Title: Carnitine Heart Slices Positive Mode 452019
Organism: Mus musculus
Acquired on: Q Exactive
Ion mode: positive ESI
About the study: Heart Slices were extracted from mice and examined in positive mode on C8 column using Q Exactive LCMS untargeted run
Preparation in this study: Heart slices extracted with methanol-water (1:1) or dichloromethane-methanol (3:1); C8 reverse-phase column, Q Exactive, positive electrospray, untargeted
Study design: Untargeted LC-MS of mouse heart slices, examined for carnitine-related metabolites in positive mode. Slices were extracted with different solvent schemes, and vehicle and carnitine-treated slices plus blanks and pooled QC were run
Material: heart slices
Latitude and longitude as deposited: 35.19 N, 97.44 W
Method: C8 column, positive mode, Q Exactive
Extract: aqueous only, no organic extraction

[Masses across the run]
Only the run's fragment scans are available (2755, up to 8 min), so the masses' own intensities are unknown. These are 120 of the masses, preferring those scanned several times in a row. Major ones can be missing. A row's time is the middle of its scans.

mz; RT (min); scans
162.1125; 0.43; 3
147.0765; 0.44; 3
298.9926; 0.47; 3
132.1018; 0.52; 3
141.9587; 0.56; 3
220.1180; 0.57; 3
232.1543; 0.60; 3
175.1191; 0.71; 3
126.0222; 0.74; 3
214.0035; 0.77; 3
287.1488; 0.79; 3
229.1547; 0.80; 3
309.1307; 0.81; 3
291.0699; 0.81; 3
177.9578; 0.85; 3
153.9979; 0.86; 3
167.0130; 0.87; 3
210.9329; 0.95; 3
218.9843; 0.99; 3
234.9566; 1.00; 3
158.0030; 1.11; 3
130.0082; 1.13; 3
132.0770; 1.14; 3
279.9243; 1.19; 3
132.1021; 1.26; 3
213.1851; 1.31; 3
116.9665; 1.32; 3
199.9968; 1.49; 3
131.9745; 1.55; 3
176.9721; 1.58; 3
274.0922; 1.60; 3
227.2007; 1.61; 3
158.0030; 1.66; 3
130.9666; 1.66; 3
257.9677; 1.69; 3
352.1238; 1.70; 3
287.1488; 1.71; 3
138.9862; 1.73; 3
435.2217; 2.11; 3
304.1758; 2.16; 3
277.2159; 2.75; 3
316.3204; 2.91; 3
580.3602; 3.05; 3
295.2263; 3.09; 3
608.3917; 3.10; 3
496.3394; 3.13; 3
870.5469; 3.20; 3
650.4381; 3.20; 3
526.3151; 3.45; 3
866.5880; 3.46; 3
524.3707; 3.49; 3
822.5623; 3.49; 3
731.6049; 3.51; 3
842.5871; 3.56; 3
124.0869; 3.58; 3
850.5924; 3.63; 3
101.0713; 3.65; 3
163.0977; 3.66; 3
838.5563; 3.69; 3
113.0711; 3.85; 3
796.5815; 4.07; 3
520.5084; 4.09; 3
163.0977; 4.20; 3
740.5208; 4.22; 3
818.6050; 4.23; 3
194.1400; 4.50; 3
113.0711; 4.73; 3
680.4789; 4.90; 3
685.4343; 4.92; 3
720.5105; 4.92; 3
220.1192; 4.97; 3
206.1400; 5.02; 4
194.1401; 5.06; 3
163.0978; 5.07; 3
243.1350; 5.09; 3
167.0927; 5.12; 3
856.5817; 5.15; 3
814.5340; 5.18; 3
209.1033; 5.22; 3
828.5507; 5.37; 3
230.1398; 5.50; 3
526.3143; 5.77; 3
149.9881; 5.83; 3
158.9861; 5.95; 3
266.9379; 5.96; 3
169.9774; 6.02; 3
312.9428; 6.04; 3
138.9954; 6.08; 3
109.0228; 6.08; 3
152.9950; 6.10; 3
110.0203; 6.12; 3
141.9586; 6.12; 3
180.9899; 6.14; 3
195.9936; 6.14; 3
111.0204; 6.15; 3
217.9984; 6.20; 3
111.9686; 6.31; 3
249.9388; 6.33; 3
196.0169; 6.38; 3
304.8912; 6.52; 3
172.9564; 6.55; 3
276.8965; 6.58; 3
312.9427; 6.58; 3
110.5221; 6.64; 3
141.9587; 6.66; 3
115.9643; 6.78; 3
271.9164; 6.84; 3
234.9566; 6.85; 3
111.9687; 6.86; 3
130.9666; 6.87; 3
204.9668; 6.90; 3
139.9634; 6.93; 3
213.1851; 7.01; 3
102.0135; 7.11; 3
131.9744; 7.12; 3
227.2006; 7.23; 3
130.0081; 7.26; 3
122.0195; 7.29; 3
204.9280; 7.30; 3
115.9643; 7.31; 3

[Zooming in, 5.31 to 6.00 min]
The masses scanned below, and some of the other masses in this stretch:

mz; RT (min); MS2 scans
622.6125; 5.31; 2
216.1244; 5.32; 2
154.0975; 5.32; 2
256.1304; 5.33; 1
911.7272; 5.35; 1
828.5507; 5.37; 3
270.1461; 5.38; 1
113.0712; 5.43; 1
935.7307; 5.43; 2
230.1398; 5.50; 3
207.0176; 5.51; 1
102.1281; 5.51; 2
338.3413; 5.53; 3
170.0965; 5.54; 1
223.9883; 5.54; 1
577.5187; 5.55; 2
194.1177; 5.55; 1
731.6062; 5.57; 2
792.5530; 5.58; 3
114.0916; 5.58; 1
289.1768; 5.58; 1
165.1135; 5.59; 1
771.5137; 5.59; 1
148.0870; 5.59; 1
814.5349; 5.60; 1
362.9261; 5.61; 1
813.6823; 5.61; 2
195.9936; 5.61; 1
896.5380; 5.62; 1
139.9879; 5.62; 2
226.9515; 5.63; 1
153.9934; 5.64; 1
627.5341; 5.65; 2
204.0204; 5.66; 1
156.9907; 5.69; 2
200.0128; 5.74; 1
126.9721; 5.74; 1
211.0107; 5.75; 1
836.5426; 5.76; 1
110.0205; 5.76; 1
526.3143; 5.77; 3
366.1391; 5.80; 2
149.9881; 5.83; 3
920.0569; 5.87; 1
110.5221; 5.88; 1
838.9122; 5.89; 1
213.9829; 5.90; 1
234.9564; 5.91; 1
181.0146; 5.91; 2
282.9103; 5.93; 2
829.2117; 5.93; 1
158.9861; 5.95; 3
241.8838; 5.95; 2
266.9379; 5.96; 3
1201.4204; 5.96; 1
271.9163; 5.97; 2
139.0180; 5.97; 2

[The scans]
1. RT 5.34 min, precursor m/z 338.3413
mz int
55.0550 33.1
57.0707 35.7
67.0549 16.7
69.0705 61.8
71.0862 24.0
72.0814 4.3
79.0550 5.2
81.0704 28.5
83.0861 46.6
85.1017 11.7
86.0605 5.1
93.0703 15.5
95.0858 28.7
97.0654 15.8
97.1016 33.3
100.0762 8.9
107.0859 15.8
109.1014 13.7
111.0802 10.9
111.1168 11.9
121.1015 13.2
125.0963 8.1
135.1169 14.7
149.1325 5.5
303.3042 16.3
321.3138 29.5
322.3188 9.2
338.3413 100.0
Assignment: C22H44NO+; most likely C22H43NO as [M+H]+. No structure assigned. Class: Fatty Acyls.

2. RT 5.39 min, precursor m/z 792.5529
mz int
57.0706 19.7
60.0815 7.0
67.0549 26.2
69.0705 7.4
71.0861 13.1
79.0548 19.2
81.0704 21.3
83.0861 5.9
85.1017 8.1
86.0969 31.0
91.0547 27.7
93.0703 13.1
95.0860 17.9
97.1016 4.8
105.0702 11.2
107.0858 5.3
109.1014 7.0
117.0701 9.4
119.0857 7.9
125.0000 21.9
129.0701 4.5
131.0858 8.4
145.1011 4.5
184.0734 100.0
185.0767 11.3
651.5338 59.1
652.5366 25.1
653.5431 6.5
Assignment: Best ion formula, uncertain: C45H79NO8P+. Class: Glycerophospholipids.

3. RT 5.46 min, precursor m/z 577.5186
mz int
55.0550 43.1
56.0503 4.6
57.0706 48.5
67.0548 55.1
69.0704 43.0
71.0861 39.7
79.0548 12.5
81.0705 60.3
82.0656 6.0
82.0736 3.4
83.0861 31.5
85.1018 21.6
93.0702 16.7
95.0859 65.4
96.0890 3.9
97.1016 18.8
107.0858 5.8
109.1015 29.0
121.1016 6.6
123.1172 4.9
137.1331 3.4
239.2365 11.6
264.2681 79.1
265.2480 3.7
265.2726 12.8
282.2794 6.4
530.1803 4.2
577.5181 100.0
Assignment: Best ion formula, uncertain: C37H69O4+.

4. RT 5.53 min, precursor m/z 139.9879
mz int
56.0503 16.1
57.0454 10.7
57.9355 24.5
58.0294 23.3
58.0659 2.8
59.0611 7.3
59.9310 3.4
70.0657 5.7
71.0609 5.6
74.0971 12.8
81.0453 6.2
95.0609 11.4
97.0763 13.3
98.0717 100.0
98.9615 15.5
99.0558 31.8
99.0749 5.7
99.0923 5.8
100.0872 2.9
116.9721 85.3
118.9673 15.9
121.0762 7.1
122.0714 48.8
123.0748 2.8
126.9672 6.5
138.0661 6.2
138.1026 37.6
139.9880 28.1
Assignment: Likely inorganic or metal-containing ion. This scan alone may not settle the call.

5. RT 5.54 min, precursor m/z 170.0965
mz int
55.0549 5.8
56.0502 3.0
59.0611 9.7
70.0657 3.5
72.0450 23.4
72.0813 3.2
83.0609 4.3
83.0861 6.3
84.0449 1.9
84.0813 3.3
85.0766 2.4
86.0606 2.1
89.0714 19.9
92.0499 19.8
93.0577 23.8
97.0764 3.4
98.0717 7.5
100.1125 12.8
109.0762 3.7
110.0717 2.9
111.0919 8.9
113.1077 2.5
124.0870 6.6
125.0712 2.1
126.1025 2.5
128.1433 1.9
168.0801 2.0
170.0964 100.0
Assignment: Ion formula C12H12N+; adduct and structure open.

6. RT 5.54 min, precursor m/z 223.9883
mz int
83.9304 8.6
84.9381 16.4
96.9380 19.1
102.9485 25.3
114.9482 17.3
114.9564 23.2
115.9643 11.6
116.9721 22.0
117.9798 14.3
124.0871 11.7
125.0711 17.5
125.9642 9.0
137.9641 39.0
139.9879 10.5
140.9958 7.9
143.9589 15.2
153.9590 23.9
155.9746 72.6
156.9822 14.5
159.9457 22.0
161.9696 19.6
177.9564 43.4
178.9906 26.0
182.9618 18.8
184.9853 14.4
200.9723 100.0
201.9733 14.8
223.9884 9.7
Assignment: Likely inorganic or metal-containing ion.

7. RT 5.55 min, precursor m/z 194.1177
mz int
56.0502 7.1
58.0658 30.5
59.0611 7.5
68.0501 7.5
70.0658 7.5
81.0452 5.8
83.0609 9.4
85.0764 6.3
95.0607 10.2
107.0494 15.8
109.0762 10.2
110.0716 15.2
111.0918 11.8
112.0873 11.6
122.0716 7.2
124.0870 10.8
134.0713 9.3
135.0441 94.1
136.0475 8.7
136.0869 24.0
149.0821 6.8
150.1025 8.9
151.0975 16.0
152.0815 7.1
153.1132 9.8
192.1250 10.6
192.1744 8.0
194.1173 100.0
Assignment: C11H16NO2+; most likely C11H15NO2 as [M+H]+. No structure assigned.

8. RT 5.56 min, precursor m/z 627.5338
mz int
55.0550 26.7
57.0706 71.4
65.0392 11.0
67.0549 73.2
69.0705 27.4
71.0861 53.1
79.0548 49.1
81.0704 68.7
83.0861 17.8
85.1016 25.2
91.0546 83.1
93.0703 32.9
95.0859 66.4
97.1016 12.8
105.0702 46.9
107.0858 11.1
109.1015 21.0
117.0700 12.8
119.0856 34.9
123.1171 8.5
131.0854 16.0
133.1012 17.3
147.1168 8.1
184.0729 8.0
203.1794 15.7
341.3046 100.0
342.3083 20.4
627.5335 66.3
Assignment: Best ion formula, uncertain: C41H71O4+.

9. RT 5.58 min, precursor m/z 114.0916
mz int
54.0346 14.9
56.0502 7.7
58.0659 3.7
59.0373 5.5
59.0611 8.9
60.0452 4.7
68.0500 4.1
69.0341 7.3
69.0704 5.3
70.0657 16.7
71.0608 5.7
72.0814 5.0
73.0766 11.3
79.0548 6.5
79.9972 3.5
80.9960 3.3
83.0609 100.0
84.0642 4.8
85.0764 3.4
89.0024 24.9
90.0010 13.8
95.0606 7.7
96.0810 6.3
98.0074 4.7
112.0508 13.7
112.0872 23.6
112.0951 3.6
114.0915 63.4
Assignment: C6H12NO+; most likely C6H11NO as [M+H]+. No structure assigned. Much of the strong signal is not assigned to this ion.

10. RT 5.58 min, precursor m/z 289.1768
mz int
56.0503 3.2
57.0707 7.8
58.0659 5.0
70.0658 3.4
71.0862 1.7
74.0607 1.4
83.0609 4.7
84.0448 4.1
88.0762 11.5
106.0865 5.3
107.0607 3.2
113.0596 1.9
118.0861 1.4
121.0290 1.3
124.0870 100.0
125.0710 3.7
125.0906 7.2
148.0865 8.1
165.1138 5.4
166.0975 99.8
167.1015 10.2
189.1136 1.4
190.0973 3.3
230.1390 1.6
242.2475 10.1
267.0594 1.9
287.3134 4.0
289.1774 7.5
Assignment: Ranked ion formulas (unconfirmed): C14H21N6O+, score 0.13. Fragments with one fitting formula: 166.0975 C8H12N3O+, 124.0870 C6H10N3+, 106.0865 C4H12NO2+, 88.0762 C4H10NO+, 57.0707 C4H9+.

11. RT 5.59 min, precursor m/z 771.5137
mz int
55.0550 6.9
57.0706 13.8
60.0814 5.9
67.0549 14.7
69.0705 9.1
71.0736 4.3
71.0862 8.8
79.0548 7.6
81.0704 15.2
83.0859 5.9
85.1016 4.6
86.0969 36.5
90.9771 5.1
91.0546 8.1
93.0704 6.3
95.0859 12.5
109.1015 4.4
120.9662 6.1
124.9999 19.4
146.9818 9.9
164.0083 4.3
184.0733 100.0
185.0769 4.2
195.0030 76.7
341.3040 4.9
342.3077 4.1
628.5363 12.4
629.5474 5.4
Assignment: Fragments with one fitting formula: 95.0859 C7H11+, 86.0969 C5H12N+, 81.0704 C6H9+, 67.0549 C5H7+, 57.0706 C4H9+.

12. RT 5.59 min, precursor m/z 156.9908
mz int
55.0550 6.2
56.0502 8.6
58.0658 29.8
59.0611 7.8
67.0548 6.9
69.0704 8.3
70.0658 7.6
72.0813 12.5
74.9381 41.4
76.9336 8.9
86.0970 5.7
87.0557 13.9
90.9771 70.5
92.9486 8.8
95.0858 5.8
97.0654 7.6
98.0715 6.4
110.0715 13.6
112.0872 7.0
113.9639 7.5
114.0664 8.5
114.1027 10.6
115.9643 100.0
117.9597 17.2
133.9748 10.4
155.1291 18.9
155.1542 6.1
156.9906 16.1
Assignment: Likely inorganic or metal-containing ion. This scan alone may not settle the call.

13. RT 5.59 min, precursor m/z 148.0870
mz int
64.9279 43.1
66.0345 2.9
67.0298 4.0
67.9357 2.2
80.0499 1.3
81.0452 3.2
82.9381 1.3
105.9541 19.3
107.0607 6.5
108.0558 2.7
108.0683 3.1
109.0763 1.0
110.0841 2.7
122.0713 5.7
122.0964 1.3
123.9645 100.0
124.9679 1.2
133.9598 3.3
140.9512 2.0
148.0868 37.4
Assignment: Best ion formula, uncertain: C8H10N3+. Much of the strong signal is not assigned to this ion.

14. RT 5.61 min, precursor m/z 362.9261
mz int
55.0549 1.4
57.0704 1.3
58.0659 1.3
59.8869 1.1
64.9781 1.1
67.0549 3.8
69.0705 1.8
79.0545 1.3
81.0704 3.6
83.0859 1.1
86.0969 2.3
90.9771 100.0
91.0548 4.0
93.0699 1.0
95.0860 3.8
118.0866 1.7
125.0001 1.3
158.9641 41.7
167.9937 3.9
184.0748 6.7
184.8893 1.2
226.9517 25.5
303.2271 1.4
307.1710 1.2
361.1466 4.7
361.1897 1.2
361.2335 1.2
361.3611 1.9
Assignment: Likely salt cluster ion.

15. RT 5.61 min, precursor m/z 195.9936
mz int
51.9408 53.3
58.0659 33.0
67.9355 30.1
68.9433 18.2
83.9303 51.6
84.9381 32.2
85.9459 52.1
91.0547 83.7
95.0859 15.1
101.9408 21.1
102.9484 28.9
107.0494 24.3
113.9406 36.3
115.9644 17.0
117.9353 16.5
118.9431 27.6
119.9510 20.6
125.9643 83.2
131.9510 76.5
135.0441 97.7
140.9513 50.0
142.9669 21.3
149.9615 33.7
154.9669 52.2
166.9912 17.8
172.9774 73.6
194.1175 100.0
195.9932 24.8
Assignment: Likely inorganic or metal-containing ion.

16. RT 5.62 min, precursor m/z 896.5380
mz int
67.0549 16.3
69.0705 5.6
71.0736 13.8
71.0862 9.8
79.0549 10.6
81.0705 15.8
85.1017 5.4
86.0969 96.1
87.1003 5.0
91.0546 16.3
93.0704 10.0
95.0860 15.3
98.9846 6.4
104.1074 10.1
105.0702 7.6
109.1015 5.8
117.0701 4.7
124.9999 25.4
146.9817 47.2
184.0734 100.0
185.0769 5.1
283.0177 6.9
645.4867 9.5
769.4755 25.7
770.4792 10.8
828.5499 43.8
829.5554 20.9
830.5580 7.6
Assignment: Fragments with one fitting formula: 95.0860 C7H11+, 91.0546 C7H7+, 86.0969 C5H12N+, 81.0705 C6H9+, 67.0549 C5H7+.

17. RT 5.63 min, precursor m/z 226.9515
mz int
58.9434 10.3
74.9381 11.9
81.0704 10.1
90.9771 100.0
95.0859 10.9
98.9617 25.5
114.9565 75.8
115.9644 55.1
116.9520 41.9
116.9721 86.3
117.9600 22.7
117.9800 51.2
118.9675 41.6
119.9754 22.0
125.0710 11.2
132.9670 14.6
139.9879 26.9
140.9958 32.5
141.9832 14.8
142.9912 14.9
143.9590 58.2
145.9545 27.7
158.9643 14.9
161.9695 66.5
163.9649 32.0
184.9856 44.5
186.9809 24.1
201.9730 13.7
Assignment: Likely salt cluster ion.

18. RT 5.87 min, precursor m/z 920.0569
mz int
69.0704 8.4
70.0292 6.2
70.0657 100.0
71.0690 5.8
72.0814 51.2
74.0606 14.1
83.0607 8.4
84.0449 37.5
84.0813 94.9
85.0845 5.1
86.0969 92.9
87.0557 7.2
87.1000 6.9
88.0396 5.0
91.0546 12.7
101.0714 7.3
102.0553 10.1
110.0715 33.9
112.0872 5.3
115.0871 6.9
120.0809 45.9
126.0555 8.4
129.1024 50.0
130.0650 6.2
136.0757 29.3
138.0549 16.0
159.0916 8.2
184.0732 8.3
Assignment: Fragments with one fitting formula: 120.0809 C8H10N+, 86.0969 C5H12N+, 84.0813 C5H10N+, 72.0814 C4H10N+, 70.0657 C4H8N+.

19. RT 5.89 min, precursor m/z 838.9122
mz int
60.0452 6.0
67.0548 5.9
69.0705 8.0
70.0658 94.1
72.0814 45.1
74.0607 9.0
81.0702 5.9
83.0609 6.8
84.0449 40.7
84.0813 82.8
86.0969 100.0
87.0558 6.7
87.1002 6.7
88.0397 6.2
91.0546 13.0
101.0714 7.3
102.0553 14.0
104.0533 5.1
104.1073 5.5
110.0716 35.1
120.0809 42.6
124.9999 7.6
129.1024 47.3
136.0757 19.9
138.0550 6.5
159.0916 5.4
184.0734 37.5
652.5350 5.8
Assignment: Fragments with one fitting formula: 120.0809 C8H10N+, 86.0969 C5H12N+, 84.0813 C5H10N+, 72.0814 C4H10N+, 70.0658 C4H8N+.

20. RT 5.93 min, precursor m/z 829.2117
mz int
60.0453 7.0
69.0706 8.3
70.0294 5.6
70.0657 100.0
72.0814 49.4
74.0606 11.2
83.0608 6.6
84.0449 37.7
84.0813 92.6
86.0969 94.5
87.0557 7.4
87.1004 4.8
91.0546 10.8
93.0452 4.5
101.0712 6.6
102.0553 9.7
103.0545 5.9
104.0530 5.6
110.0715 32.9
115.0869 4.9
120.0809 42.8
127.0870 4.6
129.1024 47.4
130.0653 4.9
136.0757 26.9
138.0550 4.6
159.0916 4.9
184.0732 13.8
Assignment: Fragments with one fitting formula: 120.0809 C8H10N+, 86.0969 C5H12N+, 84.0813 C5H10N+, 72.0814 C4H10N+, 70.0657 C4H8N+.

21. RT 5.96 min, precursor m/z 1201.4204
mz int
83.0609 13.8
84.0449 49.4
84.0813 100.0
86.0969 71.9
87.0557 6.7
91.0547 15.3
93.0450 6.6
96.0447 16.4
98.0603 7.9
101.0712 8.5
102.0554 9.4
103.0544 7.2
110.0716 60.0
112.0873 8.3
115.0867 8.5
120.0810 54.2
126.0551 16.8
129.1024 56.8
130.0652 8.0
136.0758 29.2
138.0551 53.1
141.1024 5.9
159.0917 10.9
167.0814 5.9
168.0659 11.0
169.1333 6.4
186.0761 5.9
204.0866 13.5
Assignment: Fragments with one fitting formula: 120.0810 C8H10N+, 110.0716 C5H8N3+, 86.0969 C5H12N+, 84.0813 C5H10N+, 84.0449 C4H6NO+.

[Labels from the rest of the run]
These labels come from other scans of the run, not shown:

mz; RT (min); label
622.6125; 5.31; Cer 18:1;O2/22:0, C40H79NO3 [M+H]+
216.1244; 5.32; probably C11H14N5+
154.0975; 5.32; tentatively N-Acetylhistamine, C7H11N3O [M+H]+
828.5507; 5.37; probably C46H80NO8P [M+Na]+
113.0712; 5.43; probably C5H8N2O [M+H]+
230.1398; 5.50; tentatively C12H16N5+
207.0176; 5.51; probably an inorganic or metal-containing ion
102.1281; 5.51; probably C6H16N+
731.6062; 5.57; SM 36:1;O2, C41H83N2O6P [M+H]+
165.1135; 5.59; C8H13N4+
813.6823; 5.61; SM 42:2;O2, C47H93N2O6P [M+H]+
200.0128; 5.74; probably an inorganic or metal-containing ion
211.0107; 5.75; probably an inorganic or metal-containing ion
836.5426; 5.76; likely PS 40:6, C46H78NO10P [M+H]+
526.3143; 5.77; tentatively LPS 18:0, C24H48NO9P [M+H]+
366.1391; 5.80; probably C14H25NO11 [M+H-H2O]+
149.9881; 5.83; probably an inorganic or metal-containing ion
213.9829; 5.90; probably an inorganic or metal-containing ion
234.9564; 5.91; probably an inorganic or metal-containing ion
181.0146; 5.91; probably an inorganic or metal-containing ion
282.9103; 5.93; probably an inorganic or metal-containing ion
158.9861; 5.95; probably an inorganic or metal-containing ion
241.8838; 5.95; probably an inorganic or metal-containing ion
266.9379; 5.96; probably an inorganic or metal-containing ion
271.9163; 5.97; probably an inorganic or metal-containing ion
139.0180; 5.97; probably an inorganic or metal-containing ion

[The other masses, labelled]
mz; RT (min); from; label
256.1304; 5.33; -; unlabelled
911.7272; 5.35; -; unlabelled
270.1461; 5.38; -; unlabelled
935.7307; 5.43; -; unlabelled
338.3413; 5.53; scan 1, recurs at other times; probably C22H43NO [M+H]+ (perhaps background, or a peak's tail)
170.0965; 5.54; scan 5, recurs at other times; probably C12H12N+ (perhaps background, or a peak's tail)
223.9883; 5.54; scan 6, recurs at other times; probably an inorganic or metal-containing ion (perhaps background, or a peak's tail)
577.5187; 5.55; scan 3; tentatively C37H69O4+
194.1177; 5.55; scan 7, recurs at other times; probably C11H15NO2 [M+H]+ (perhaps background, or a peak's tail)
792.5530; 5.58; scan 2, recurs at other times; tentatively C45H79NO8P+ (perhaps background, or a peak's tail)
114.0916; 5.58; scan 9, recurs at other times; probably C6H11NO [M+H]+ (the spectrum may be mixed) (perhaps background, or a peak's tail)
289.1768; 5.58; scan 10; unlabelled
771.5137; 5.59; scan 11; unlabelled
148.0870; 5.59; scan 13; tentatively C8H10N3+ (the spectrum may be mixed)
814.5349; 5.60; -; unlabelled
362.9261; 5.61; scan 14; probably a salt cluster ion
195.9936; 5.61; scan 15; probably an inorganic or metal-containing ion
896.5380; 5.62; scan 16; unlabelled
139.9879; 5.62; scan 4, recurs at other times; probably an inorganic or metal-containing ion (perhaps background, or a peak's tail)
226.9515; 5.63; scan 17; probably a salt cluster ion
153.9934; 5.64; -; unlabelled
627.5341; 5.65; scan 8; tentatively C41H71O4+
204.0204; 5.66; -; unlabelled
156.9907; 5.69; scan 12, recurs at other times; probably an inorganic or metal-containing ion (perhaps background, or a peak's tail)
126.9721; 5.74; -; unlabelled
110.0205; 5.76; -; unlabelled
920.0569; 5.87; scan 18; unlabelled
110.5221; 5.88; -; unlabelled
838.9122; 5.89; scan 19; unlabelled
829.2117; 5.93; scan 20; unlabelled
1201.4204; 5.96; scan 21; unlabelled